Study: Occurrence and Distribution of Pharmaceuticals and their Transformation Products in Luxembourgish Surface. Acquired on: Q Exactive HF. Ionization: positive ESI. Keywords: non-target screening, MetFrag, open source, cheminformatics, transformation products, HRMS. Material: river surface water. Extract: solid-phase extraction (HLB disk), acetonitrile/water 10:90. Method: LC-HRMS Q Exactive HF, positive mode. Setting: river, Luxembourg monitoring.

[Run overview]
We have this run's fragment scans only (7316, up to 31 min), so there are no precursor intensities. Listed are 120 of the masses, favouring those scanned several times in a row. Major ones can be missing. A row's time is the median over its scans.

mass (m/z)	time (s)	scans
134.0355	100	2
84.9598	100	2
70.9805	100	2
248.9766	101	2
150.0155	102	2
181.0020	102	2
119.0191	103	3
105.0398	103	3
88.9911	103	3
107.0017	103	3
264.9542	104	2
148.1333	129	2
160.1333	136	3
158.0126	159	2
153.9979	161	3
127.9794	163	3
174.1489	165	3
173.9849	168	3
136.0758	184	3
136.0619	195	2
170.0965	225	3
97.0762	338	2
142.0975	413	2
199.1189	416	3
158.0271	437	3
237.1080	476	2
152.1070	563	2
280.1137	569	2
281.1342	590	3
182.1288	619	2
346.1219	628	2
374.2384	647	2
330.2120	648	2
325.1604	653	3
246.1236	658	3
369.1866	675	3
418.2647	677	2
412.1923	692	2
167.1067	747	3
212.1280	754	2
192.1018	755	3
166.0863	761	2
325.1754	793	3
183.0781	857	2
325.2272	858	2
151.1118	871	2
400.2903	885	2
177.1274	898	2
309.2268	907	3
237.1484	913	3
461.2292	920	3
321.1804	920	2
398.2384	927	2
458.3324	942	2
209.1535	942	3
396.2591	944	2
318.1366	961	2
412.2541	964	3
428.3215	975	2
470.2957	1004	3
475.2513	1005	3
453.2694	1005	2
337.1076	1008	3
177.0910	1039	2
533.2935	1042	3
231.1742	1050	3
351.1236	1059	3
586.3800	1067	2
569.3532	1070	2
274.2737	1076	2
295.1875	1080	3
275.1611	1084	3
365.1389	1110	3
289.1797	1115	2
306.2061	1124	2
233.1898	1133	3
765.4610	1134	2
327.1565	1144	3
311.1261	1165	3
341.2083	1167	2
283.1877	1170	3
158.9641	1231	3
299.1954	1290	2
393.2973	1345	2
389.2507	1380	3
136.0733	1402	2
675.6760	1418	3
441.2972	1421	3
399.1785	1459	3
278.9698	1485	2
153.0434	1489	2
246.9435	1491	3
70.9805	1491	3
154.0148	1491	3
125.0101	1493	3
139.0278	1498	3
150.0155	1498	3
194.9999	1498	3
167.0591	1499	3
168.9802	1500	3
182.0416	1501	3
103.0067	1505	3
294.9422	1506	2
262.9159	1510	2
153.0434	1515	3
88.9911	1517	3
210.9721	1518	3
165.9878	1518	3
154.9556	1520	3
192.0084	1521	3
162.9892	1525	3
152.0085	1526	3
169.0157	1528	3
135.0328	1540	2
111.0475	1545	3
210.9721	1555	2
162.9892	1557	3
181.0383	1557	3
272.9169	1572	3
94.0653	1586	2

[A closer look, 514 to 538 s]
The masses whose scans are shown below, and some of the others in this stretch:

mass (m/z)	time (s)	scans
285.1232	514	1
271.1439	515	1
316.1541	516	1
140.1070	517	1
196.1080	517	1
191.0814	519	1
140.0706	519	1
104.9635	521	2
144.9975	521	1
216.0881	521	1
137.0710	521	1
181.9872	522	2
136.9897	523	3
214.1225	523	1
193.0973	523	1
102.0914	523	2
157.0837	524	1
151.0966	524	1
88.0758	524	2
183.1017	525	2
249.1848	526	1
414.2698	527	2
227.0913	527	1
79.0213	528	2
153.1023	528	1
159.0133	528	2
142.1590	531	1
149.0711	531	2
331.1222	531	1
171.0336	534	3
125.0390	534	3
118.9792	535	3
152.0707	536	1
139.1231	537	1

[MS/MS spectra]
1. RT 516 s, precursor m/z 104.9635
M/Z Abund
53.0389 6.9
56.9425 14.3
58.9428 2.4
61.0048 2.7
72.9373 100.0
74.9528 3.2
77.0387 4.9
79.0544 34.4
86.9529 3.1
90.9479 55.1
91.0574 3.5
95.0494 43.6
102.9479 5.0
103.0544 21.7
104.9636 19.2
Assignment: Likely iron adduct ion: FeCH5O2+. Estimated probability 0.97.

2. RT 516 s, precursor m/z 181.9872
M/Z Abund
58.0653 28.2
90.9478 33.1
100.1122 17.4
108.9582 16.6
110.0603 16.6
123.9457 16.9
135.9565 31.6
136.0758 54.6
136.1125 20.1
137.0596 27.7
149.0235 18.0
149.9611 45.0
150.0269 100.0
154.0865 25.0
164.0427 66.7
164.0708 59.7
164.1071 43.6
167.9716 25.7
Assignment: Likely iron adduct ion: FeC3H10O5+. This scan alone may not settle the call. Estimated probability 0.85.

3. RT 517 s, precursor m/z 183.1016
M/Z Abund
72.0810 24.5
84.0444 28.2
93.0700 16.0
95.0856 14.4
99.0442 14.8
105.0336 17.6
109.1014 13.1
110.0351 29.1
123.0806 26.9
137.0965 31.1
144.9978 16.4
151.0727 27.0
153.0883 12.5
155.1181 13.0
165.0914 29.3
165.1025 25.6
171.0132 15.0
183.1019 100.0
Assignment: Mass differences fit H2O to 165.0914, CH2O2 to 137.0965, C2H4O2 to 123.0806, C2H2O3 to 109.1014. Fragments with one fitting formula: 137.0965 C9H13O+, 123.0806 C8H11O+, 110.0351 C4H4N3O+, 109.1014 C8H13+, 99.0442 C5H7O2+, 95.0856 C7H11+, 93.0700 C7H9+, 72.0810 C4H10N+. No formula scored well. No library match.

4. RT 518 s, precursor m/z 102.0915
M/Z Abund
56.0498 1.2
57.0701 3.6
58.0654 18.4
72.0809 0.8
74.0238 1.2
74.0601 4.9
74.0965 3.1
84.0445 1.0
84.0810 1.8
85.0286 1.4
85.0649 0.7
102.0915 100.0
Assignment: The ion is C5H12NO+. Estimated probability 1.00.
Assigned peaks: 56.0498 C3H6N+ loss of C2H6O; 57.0701 C4H9+ loss of CH3NO; 58.0654 C3H8N+ loss of C2H4O; 72.0809 C4H10N+ loss of CH2O; 74.0601 C3H8NO+ loss of C2H4; 74.0965 C4H12N+ loss of CO; 84.0810 C5H10N+ loss of H2O; 102.0915 C5H12NO+ (precursor)

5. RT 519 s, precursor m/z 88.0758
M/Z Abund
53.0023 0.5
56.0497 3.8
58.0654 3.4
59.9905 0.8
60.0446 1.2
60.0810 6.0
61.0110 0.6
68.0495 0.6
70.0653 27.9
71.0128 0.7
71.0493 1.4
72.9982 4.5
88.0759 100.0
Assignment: C4H10NO+; most likely C4H9NO as [M+H]+. No structure assigned. Estimated probability 1.00.
Candidates for C4H9NO [M+H]+, with the chance of each: 16% 2-(1-Aziridinyl)ethanol, OCCN1CC1; 3% butanal oxime, CCCC=NO; 3% N-propylformamide, CCCNC=O; 78% other
Assigned peaks: 56.0497 C3H6N+ loss of CH4O; 58.0654 C3H8N+ loss of CH2O; 60.0446 C2H6NO+ loss of C2H4; 60.0810 C3H10N+ loss of CO; 70.0653 C4H8N+ loss of H2O; 71.0493 C4H7O+ loss of NH3; 88.0759 C4H10NO+ (precursor)

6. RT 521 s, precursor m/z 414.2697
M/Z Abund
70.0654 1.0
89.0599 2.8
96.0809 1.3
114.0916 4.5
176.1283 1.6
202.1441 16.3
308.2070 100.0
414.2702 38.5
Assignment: C18H40NO9+; most likely C18H39NO9 as [M+H]+. No structure assigned. Estimated probability 0.98. Likely class: Benzene and substituted derivatives.
Candidates for C18H39NO9 [M+H]+, with the chance of each: 41% OCCOCCOCCN(CCOCCOCCO)CCOCCOCCO; 59% other
Assigned peaks: 114.0916 C6H12NO+; 202.1441 C10H20NO3+; 308.2070 C14H30NO6+; 414.2702 C18H40NO9+ (precursor)

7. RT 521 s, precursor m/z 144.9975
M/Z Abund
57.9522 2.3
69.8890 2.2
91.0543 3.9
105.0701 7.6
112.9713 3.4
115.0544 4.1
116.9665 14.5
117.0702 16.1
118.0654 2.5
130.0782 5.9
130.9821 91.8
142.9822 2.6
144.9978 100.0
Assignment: Reads as inorganic or metal-containing ion. Estimated probability 0.80.

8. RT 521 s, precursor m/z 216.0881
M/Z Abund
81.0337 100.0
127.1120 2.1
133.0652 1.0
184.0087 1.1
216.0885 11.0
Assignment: C10H10N5O+; most likely C10H9N5O as [M+H]+. No structure assigned. Estimated probability 0.96.
Candidates for C10H9N5O [M+H]+, with the chance of each: 21% kinetin, c1coc(CNc2[nH]cnc3ncnc2-3)c1; 5% N-(furan-2-ylmethyl)-1H-pyrazolo[5,4-d]pyrimidin-4-amine, c1coc(CN=c2ncnc3[nH][nH]cc2-3)c1; 74% other
Assigned peaks: 81.0337 C5H5O+; 216.0885 C10H10N5O+ (precursor)

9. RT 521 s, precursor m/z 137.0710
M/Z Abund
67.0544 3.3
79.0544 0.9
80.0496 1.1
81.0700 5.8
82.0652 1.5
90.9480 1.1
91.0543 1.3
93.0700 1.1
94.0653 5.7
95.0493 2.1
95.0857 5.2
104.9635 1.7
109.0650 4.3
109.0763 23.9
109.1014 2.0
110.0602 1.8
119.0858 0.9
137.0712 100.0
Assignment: The ion is C7H9N2O+. Estimated probability 1.00.
Assigned peaks: 67.0544 C5H7+ loss of C2H2N2O; 80.0496 C5H6N+ loss of C2H3NO; 81.0700 C6H9+ loss of CN2O; 82.0652 C5H8N+ loss of C2HNO; 94.0653 C6H8N+ loss of HNCO; 95.0493 C6H7O+ loss of CH2N2; 109.0763 C6H9N2+ loss of CO; 110.0602 C6H8NO+ loss of HCN; 137.0712 C7H9N2O+ (precursor)

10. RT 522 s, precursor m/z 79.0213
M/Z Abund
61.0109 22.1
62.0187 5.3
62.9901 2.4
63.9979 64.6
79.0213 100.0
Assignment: C2H6OS, seen as [M+H]+; assigned to Dimethyl sulfoxide, C[S+](C)[O-]. Estimated probability 0.90.
Candidates for C2H6OS [M+H]+, with the chance of each: 90% Dimethyl sulfoxide, C[S+](C)[O-]; 10% other
Assigned peaks: 61.0109 C2H5S+ loss of H2O; 79.0213 C2H7OS+ (precursor)

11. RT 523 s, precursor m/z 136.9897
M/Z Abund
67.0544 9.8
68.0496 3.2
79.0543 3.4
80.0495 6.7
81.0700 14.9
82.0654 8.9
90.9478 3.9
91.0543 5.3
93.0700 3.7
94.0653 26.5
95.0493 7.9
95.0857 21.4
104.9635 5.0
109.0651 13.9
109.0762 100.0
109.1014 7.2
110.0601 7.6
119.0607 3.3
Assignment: No formula scored well. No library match.

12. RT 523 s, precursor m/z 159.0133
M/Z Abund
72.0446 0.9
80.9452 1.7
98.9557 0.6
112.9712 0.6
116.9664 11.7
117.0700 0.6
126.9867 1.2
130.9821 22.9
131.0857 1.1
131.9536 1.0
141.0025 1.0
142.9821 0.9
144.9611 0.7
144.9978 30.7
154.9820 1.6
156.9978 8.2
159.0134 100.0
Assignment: Mass differences fit C2H4 to 130.9821, C3H6 to 116.9664. No formula scored well. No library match.

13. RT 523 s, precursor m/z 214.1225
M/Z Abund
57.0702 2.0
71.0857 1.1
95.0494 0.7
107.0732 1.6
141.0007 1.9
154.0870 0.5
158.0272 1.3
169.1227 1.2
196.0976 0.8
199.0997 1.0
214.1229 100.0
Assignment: Ion formula probably C14H16NO+. Estimated probability 0.89.
Assigned peaks: 57.0702 C4H9+; 71.0857 C5H11+; 95.0494 C6H7O+; 107.0732 C7H9N+•; 199.0997 C13H13NO+•; 214.1229 C14H16NO+ (precursor)

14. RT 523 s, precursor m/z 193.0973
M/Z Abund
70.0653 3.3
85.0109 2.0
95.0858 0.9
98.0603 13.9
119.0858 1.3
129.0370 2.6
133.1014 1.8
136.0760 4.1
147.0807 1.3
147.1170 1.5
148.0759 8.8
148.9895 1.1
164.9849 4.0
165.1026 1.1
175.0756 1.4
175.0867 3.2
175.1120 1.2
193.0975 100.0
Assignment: C10H13N2O2+; most likely C10H12N2O2 as [M+H]+. No structure assigned. Estimated probability 0.85.
Candidates for C10H12N2O2 [M+H]+, with the chance of each: 18% 2-(6-oxo-1H-pyridin-3-yl)pyrrolidine-1-carbaldehyde, O=CN1CCCC1c1ccc(=O)[nH]c1; 82% other
Assigned peaks: 70.0653 C4H8N+; 95.0858 C7H11+ loss of C3H2N2O2; 98.0603 C5H8NO+ loss of C5H5NO; 119.0858 C9H11+ loss of CH2N2O2; 136.0760 C8H10NO+ loss of C2H3NO; 148.0759 C9H10NO+ loss of CH3NO; 165.1026 C9H13N2O+ loss of CO; 175.0867 C10H11N2O+ loss of H2O; 193.0975 C10H13N2O2+ (precursor)

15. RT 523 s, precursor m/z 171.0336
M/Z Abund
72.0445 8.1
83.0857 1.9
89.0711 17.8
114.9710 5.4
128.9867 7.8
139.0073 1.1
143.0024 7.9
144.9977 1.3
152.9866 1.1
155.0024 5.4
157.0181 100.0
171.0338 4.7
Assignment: Likely calcium adduct ion: CaC7H10NNa+. Estimated probability 0.72.

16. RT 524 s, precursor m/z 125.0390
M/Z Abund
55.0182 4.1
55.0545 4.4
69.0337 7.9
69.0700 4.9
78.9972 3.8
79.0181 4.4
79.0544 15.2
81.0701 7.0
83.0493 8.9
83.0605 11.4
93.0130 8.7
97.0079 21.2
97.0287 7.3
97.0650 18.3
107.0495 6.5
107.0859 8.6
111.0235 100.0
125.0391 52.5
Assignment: Mass differences fit C2H4 to 97.0079. No formula scored well. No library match.

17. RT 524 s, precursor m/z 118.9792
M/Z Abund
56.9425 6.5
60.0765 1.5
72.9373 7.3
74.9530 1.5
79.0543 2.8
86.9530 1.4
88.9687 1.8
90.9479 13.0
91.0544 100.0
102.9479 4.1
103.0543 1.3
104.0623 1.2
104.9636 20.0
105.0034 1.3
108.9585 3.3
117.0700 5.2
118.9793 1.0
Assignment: Mass differences fit C2H4 to 90.9479. No formula scored well. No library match.

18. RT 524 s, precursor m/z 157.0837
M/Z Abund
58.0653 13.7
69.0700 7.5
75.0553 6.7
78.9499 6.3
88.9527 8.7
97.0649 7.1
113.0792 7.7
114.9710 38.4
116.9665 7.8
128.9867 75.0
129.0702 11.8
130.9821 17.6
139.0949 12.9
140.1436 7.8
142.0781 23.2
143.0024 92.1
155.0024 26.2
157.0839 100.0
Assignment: No formula scored well. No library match.

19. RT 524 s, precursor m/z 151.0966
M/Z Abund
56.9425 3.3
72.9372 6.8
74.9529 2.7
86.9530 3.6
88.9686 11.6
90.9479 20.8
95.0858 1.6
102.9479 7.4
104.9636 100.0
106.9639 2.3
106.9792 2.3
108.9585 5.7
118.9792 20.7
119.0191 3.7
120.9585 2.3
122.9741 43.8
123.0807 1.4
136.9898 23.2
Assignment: C6H15O4+; most likely C6H14O4 as [M+H]+. No structure assigned. Much of the strong signal is not assigned to this ion.

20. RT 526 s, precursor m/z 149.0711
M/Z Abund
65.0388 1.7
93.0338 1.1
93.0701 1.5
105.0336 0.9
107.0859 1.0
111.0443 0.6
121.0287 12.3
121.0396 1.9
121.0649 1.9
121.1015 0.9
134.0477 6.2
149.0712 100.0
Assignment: The ion is C8H9N2O+.

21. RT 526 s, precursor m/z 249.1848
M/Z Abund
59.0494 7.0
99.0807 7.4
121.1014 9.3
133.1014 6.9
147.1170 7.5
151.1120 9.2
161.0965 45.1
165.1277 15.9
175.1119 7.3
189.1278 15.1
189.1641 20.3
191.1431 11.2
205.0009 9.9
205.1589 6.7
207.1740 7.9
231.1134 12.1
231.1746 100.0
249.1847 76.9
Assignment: C16H25O2+; most likely C16H24O2 as [M+H]+. No structure assigned. Estimated probability 0.78.
Assigned peaks: 59.0494 C3H7O+; 99.0807 C6H11O+; 121.1014 C9H13+; 133.1014 C10H13+; 147.1170 C11H15+; 151.1120 C10H15O+ loss of C6H10O; 161.0965 C11H13O+ loss of C5H12O; 165.1277 C11H17O+ loss of C5H8O; 175.1119 C12H15O+ loss of C4H10O; 189.1278 C13H17O+ loss of C3H8O; 189.1641 C14H21+ loss of C2H4O2; 191.1431 C13H19O+ loss of C3H6O; 205.1589 C14H21O+ loss of C2H4O; 207.1740 C14H23O+ loss of C2H2O; 231.1746 C16H23O+ loss of H2O; 249.1847 C16H25O2+ (precursor)

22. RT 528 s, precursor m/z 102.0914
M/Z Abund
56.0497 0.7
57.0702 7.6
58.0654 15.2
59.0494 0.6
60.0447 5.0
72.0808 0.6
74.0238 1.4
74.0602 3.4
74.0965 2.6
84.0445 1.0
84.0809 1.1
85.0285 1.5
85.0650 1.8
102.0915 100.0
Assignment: The ion is C5H12NO+. Estimated probability 1.00.
Assigned peaks: 56.0497 C3H6N+ loss of C2H6O; 57.0702 C4H9+ loss of CH3NO; 58.0654 C3H8N+ loss of C2H4O; 59.0494 C3H7O+ loss of C2H5N; 60.0447 C2H6NO+ loss of C3H6; 74.0602 C3H8NO+ loss of C2H4; 74.0965 C4H12N+ loss of CO; 84.0809 C5H10N+ loss of H2O; 85.0650 C5H9O+ loss of NH3; 102.0915 C5H12NO+ (precursor)

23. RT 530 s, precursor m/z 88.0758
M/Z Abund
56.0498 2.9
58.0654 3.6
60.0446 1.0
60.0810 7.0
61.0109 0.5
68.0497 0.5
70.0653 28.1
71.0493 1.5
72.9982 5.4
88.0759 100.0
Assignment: C4H10NO+; most likely C4H9NO as [M+H]+. No structure assigned. Estimated probability 0.92.
Candidates for C4H9NO [M+H]+, with the chance of each: 7% 3-iminobutan-2-ol, CC(=N)C(C)O; 7% 4-iminobutan-2-ol, CC(O)CC=N; 5% 4-iminobutan-1-ol, N=CCCCO; 81% other
Assigned peaks: 56.0498 C3H6N+ loss of CH4O; 58.0654 C3H8N+ loss of CH2O; 60.0810 C3H10N+ loss of CO; 70.0653 C4H8N+ loss of H2O; 71.0493 C4H7O+ loss of NH3; 88.0759 C4H10NO+ (precursor)

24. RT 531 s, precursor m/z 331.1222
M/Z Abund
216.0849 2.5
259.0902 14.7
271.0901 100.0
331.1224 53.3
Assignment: C16H19N4O2S+; most likely C16H18N4O2S as [M+H]+. No structure assigned. Estimated probability 0.73.
Assigned peaks: 259.0902 C14H15N2OS+ loss of C2H4N2O; 271.0901 C15H15N2OS+ loss of CH4N2O; 331.1224 C16H19N4O2S+ (precursor)

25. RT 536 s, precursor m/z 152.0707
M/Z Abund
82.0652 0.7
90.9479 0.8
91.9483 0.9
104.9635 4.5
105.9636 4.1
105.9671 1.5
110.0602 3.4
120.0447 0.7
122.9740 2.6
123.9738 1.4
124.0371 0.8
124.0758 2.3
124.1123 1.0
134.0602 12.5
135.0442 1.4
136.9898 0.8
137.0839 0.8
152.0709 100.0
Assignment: The ion is C8H10NO2+. Estimated probability 1.00.
Candidates for C8H9NO2 [M+H]+, with the chance of each: 6% Acetaminophen, CC(=O)Nc1ccc(O)cc1; 4% 2,6,7,8-tetrahydro-1,2-benzoxazin-5-one, O=C1CCCC2=C1C=CNO2; 90% other
Assigned peaks: 82.0652 C5H8N+ loss of C3H2O2; 110.0602 C6H8NO+ loss of C2H2O; 120.0447 C7H6NO+ loss of CH4O; 124.0758 C7H10NO+ loss of CO; 134.0602 C8H8NO+ loss of H2O; 135.0442 C8H7O2+ loss of NH3; 152.0709 C8H10NO2+ (precursor)

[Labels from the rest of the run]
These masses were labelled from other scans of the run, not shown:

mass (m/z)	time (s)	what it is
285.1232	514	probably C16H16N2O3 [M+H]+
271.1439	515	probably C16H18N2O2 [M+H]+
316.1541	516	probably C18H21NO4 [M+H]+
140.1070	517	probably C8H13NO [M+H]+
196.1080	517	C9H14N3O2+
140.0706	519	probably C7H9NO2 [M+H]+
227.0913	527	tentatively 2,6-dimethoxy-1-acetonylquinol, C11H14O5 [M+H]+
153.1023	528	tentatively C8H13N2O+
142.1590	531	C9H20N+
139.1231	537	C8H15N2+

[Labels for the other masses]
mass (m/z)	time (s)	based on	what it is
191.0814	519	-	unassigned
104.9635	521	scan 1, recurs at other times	probably an iron adduct ion (perhaps background, or a peak's tail)
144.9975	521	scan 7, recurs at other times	probably an inorganic or metal-containing ion (perhaps background, or a peak's tail)
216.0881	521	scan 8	probably C10H9N5O [M+H]+
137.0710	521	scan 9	C7H9N2O+
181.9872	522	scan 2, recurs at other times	probably an iron adduct ion (perhaps background, or a peak's tail)
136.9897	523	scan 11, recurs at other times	unassigned (perhaps background, or a peak's tail)
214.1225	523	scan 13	tentatively C14H16NO+
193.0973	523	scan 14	probably C10H12N2O2 [M+H]+
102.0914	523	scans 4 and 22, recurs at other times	C5H12NO+ (perhaps background, or a peak's tail)
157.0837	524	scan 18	unassigned
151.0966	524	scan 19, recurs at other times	probably C6H14O4 [M+H]+ (the spectrum may be mixed) (perhaps background, or a peak's tail)
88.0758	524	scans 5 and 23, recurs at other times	probably C4H9NO [M+H]+ (perhaps background, or a peak's tail)
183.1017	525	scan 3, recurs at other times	unassigned (perhaps background, or a peak's tail)
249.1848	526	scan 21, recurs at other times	probably C16H24O2 [M+H]+ (perhaps background, or a peak's tail)
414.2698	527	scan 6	probably C18H39NO9 [M+H]+
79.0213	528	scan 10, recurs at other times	Dimethyl sulfoxide, C2H6OS [M+H]+, usually a lab contaminant (perhaps background, or a peak's tail)
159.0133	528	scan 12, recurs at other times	unassigned (perhaps background, or a peak's tail)
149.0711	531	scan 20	probably C8H9N2O+
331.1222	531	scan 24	probably C16H18N4O2S [M+H]+
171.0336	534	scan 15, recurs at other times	probably a calcium adduct ion (perhaps background, or a peak's tail)
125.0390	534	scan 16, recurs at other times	unassigned (perhaps background, or a peak's tail)
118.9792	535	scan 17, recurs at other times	unassigned (perhaps background, or a peak's tail)
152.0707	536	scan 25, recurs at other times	C8H10NO2+ (perhaps background, or a peak's tail)